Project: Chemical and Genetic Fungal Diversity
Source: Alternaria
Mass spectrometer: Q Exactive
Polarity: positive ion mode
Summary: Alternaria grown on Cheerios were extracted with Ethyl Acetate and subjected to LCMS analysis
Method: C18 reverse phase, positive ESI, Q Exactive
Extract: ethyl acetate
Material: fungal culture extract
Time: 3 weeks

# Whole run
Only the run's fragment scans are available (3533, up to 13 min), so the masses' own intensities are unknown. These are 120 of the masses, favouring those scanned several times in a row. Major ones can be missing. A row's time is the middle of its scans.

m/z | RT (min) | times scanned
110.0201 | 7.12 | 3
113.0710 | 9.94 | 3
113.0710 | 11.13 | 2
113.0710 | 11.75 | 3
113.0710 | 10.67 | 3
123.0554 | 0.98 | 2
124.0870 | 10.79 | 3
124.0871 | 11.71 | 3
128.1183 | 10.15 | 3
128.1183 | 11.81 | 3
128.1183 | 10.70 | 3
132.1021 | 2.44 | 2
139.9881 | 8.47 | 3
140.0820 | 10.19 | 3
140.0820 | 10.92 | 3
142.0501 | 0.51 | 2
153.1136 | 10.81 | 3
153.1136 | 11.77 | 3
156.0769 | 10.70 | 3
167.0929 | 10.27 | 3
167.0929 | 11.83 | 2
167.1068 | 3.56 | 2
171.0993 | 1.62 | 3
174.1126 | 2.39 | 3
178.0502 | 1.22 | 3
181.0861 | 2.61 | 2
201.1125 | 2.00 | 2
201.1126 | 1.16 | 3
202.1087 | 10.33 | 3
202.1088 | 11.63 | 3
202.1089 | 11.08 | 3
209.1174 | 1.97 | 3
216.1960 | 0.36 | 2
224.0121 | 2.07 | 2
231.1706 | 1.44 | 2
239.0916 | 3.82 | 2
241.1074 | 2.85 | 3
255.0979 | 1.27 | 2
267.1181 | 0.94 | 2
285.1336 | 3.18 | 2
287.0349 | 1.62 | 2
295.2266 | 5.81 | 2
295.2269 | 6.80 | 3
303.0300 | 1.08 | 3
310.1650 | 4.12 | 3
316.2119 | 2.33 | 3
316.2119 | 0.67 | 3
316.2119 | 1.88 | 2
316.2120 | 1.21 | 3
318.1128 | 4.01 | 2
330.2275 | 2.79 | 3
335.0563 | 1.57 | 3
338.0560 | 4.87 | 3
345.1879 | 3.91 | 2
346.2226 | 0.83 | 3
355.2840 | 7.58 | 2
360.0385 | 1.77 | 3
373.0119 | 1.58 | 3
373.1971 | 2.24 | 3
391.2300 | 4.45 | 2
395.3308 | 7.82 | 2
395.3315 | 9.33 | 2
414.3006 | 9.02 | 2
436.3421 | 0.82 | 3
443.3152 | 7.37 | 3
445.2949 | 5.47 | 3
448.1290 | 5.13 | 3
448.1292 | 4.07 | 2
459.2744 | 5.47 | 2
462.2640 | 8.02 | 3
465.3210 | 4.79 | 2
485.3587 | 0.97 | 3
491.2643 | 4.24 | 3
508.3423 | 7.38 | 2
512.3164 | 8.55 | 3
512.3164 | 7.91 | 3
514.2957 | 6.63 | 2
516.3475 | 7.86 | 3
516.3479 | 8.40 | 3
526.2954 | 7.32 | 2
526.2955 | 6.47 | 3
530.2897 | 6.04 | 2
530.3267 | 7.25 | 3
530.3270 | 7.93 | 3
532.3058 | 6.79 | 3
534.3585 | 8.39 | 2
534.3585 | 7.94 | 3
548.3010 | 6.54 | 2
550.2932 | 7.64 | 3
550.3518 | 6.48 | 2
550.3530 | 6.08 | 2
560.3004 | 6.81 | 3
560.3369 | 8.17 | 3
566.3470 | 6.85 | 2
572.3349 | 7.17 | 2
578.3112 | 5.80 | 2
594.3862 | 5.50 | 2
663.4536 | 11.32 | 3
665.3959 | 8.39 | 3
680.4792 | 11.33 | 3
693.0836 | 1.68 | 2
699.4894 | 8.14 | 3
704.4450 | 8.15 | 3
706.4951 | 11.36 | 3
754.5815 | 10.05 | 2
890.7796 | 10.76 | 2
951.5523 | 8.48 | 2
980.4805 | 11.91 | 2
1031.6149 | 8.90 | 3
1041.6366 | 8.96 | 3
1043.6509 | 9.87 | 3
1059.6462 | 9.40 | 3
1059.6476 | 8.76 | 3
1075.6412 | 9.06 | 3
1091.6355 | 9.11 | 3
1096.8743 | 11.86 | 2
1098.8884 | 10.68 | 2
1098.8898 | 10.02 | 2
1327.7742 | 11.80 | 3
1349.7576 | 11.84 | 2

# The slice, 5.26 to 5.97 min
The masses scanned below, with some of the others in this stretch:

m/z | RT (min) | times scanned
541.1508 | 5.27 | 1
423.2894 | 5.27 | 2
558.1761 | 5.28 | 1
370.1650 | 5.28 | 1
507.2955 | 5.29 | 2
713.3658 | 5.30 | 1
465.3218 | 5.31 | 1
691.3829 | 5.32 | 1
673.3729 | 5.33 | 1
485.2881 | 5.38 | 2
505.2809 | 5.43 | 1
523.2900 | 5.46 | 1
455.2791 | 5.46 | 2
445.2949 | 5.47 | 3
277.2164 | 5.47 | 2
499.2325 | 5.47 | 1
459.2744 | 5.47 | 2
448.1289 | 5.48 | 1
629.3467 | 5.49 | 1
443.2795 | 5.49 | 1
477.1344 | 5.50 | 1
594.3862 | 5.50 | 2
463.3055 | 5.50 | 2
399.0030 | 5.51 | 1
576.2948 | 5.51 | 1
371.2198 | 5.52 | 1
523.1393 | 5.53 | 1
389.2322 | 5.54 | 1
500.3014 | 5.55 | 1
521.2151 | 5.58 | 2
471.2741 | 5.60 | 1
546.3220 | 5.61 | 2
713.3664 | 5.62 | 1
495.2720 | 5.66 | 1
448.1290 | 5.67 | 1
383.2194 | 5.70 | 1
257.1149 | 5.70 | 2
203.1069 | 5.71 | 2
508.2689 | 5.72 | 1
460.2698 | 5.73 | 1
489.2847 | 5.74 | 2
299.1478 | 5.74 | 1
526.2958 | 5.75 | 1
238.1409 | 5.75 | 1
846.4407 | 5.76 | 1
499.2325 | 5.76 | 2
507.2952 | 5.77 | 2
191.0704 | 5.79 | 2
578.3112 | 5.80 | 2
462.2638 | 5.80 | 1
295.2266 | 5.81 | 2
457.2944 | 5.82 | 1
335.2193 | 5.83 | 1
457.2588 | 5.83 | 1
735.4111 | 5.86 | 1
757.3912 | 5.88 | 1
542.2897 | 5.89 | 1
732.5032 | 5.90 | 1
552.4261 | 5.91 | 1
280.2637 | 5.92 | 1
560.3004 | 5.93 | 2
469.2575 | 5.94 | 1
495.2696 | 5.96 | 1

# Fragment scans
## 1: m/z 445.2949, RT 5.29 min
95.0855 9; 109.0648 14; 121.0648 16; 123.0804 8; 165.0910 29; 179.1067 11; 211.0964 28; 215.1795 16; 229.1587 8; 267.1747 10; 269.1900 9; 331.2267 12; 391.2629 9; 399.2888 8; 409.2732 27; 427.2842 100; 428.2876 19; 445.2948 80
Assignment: The ion is C27H41O5+.

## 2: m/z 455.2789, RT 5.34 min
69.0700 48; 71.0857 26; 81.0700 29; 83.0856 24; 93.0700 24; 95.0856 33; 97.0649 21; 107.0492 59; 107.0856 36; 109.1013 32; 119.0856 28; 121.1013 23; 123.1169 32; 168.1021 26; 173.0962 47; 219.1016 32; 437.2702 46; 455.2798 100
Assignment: The ion is C28H39O5+.

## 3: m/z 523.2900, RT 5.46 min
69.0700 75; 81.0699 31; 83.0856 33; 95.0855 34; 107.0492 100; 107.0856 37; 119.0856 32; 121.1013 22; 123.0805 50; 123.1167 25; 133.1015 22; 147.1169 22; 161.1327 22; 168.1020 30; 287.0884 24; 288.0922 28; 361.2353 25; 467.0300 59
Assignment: Low-mass fragments fit 123.0805 C8H11O+, 107.0856 C8H11+, 107.0492 C7H7O+, 95.0855 C7H11+, 69.0700 C5H9+. Formula: undetermined. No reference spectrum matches.

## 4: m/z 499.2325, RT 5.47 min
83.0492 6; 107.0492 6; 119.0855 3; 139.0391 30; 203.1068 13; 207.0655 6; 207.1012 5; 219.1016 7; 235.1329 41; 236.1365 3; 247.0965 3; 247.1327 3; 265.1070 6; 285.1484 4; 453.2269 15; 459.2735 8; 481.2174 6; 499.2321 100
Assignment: The ion is C28H35O8+.

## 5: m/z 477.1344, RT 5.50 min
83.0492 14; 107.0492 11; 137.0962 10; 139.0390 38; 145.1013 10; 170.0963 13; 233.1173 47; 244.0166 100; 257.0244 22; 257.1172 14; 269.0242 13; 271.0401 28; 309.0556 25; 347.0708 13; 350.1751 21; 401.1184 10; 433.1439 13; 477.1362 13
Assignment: Probably not a sample metabolite as such: calcium adduct ion, CaC18H31NO9S+.

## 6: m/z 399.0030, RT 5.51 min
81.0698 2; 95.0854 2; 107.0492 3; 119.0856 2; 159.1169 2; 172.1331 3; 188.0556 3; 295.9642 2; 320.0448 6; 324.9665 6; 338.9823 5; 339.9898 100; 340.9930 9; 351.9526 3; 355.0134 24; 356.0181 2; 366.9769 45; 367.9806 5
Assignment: Likely formula C17H12Cl2O7 ([M+H]+, ion C17H13Cl2O7+). Likely class: Benzofurans.
Possible structures for C17H12Cl2O7 [M+H]+ (probability):
  Geodin, COC(=O)C1=CC(=O)C=C(OC)C12Oc1c(Cl)c(C)c(Cl)c(O)c1C2=O: 0.27
  COC(=O)C1=CC(=O)C=C(C)C12Oc1c(Cl)c(OC)c(Cl)c(O)c1C2=O (in silico): 0.04
  something else: 0.69

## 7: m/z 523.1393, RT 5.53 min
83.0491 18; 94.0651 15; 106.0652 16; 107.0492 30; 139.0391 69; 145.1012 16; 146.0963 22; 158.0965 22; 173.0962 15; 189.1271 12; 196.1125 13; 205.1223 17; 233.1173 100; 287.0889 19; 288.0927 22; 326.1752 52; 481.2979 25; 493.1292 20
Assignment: Neutral losses: CH2O to 493.1292. Low-mass fragments fit 158.0965 C11H12N+, 146.0963 C10H12N+, 139.0391 C7H7O3+, 107.0492 C7H7O+, 83.0491 C5H7O+. Formula: undetermined. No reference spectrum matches.

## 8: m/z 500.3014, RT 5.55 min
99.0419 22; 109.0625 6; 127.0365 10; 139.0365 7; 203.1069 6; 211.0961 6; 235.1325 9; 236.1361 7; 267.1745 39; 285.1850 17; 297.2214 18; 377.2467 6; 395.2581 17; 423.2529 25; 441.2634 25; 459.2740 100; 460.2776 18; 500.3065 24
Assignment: Neutral losses: C8H13NO5 to 297.2214. Tentative composition C29H42NO6+.

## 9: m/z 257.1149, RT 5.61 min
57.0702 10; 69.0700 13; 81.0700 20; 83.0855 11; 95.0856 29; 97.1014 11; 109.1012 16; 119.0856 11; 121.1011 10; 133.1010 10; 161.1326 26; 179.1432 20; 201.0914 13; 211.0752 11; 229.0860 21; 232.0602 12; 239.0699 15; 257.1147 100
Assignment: The ion is C14H18NaO3+. This ion alone may not settle the call.

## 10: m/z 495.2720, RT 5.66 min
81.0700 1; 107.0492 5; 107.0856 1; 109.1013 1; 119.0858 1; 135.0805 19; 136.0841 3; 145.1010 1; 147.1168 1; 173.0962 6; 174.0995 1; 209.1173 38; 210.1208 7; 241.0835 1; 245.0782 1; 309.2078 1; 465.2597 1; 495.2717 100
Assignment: Likely formula C28H40O6 ([M+Na]+, ion C28H40NaO6+). This scan alone may not settle the call.

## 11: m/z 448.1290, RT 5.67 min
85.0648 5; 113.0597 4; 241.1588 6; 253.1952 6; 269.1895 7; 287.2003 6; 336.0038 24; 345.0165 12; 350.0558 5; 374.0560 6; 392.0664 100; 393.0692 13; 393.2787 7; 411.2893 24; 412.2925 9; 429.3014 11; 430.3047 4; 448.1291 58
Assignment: Likely metal adduct ion.

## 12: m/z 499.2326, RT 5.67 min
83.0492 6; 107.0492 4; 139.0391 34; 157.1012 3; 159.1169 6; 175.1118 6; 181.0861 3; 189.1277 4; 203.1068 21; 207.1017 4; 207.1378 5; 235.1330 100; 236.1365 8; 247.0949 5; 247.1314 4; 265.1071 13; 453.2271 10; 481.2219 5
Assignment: Likely formula C28H34O8 ([M+H]+, ion C28H35O8+).

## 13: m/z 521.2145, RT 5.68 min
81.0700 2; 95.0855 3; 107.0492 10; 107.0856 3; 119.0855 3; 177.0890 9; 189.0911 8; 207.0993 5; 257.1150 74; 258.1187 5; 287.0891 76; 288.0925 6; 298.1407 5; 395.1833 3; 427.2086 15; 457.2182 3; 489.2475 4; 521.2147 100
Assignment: Likely formula C28H34O8 ([M+Na]+, ion C28H34NaO8+).

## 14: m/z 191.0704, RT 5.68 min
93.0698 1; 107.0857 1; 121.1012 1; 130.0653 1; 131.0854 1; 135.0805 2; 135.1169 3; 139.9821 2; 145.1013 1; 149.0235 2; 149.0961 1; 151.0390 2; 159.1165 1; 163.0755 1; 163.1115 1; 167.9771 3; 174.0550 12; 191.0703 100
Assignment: Neutral losses: CO to 163.0755, C3H6 to 149.0235. The ion is C11H11O3+. May be an in-source fragment.

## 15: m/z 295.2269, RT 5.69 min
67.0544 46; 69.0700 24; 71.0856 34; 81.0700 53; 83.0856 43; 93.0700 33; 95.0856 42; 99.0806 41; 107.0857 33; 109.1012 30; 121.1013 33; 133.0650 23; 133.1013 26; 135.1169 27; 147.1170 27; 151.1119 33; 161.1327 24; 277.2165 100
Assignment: Neutral losses: H2O to 277.2165. Tentatively the lipid FA 18:3;O (C18H30O3, [M+H]+).

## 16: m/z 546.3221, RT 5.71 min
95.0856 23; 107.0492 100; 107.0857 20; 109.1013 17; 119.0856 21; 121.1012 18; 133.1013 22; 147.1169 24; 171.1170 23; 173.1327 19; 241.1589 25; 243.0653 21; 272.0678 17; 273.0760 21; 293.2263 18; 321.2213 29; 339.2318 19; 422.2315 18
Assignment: Likely formula C34H43NO5 ([M+H]+, ion C34H44NO5+).

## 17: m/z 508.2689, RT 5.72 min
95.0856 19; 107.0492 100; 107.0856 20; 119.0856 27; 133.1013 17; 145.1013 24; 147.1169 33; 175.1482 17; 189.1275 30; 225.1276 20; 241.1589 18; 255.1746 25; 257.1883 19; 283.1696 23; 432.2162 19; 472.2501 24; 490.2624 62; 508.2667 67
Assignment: Likely formula C30H37NO6 ([M+H]+, ion C30H38NO6+).

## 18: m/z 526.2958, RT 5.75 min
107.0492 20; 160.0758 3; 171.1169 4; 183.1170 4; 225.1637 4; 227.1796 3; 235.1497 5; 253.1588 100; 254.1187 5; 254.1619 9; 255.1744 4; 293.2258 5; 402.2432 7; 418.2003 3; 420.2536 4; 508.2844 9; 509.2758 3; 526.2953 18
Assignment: Tentative composition C34H40NO4+.

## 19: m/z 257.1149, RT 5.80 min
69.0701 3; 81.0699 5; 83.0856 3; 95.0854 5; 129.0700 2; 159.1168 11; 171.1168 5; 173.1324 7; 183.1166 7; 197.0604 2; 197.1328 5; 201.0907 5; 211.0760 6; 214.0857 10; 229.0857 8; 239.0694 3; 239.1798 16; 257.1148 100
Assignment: Likely formula C14H18O3 ([M+Na]+, ion C14H18NaO3+).
Possible structures for C14H18O3 [M+Na]+ (probability):
  Stiripentol, CC(C)(C)C(O)C=Cc1ccc2c(c1)OCO2: 0.40
  something else: 0.60

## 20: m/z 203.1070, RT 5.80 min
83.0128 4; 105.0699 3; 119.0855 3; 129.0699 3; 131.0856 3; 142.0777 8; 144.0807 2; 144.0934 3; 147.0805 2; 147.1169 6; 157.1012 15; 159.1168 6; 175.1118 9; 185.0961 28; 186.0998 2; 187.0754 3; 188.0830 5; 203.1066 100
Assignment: The ion is C13H15O2+. May be an in-source fragment.

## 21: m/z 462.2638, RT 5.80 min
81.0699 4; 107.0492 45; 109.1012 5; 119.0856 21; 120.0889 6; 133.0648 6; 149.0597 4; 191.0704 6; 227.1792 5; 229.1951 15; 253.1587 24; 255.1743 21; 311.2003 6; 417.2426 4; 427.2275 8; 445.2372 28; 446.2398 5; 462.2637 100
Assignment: The ion is C29H36NO4+.

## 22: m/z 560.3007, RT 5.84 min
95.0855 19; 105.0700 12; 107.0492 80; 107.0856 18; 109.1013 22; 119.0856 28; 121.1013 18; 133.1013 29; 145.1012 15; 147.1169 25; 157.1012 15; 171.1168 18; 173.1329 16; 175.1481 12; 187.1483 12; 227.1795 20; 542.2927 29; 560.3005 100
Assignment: Tentative composition C34H42NO6+.

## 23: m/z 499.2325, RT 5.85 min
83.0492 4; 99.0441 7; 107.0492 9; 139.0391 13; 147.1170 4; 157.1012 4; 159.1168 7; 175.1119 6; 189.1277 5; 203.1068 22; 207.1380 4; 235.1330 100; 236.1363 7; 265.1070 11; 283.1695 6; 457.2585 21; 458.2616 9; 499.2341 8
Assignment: The ion is C28H35O8+.

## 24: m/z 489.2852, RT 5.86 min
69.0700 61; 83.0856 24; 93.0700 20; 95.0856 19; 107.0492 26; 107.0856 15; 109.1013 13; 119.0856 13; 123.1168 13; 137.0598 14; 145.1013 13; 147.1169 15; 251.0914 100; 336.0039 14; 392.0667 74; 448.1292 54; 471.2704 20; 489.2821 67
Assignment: Tentative composition C28H41O7+.

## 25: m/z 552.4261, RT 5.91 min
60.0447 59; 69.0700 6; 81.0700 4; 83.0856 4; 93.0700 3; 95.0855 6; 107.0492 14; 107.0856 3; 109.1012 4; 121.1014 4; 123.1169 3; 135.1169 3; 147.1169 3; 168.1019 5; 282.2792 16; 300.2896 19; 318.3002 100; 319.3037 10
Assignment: The ion is C32H58NO6+.

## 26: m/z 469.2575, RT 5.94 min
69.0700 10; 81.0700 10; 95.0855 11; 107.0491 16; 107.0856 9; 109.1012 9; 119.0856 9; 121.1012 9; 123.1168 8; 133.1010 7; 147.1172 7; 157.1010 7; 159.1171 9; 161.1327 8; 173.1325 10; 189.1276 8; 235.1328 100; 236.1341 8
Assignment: The ion is C28H37O6+.

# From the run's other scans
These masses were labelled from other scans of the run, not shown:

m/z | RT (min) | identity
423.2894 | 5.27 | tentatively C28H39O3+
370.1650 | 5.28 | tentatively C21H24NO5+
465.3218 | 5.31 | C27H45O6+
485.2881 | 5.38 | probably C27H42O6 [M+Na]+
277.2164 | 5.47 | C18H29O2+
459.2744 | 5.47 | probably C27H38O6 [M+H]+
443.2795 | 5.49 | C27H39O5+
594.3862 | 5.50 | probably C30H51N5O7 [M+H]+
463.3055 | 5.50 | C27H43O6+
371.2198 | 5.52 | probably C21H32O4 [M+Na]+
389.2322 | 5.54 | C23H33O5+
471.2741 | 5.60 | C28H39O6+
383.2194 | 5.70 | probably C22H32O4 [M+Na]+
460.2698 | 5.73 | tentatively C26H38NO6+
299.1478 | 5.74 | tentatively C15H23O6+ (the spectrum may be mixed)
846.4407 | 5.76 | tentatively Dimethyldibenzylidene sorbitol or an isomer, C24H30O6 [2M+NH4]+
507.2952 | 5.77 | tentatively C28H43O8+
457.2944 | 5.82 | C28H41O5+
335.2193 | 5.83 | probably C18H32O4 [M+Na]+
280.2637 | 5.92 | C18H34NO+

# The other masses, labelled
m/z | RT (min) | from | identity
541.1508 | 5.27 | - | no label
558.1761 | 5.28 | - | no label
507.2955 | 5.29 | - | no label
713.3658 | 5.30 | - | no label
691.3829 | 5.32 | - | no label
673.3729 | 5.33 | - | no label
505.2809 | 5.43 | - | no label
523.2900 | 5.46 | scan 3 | no label
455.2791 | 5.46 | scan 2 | C28H39O5+
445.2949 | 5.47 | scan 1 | C27H41O5+
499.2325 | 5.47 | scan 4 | C28H35O8+
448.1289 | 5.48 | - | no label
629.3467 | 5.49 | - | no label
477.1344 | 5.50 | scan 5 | probably a calcium adduct ion
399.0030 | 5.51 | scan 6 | probably C17H12Cl2O7 [M+H]+
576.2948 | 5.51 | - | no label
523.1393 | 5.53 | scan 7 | no label
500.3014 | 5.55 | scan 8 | tentatively C29H42NO6+
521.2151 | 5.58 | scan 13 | probably C28H34O8 [M+Na]+
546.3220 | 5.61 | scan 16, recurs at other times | probably C34H43NO5 [M+H]+ (perhaps background, or a peak's tail)
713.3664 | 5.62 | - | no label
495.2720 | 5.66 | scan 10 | probably C28H40O6 [M+Na]+
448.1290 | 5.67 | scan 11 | probably a metal adduct ion
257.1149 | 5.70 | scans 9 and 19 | probably C14H18O3 [M+Na]+
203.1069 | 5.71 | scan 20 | C13H15O2+
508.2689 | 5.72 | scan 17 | probably C30H37NO6 [M+H]+
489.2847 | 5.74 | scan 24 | tentatively C28H41O7+
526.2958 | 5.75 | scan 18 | tentatively C34H40NO4+
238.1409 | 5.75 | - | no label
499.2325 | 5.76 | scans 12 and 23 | probably C28H34O8 [M+H]+
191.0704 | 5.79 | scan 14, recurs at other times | probably C11H11O3+ (perhaps background, or a peak's tail)
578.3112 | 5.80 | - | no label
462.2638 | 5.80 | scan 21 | C29H36NO4+
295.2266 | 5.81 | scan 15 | tentatively FA 18:3;O, C18H30O3 [M+H]+
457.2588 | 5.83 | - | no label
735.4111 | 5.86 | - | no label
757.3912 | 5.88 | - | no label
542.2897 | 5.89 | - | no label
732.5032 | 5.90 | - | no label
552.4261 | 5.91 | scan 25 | C32H58NO6+
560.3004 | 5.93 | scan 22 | tentatively C34H42NO6+
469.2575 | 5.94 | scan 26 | C28H37O6+
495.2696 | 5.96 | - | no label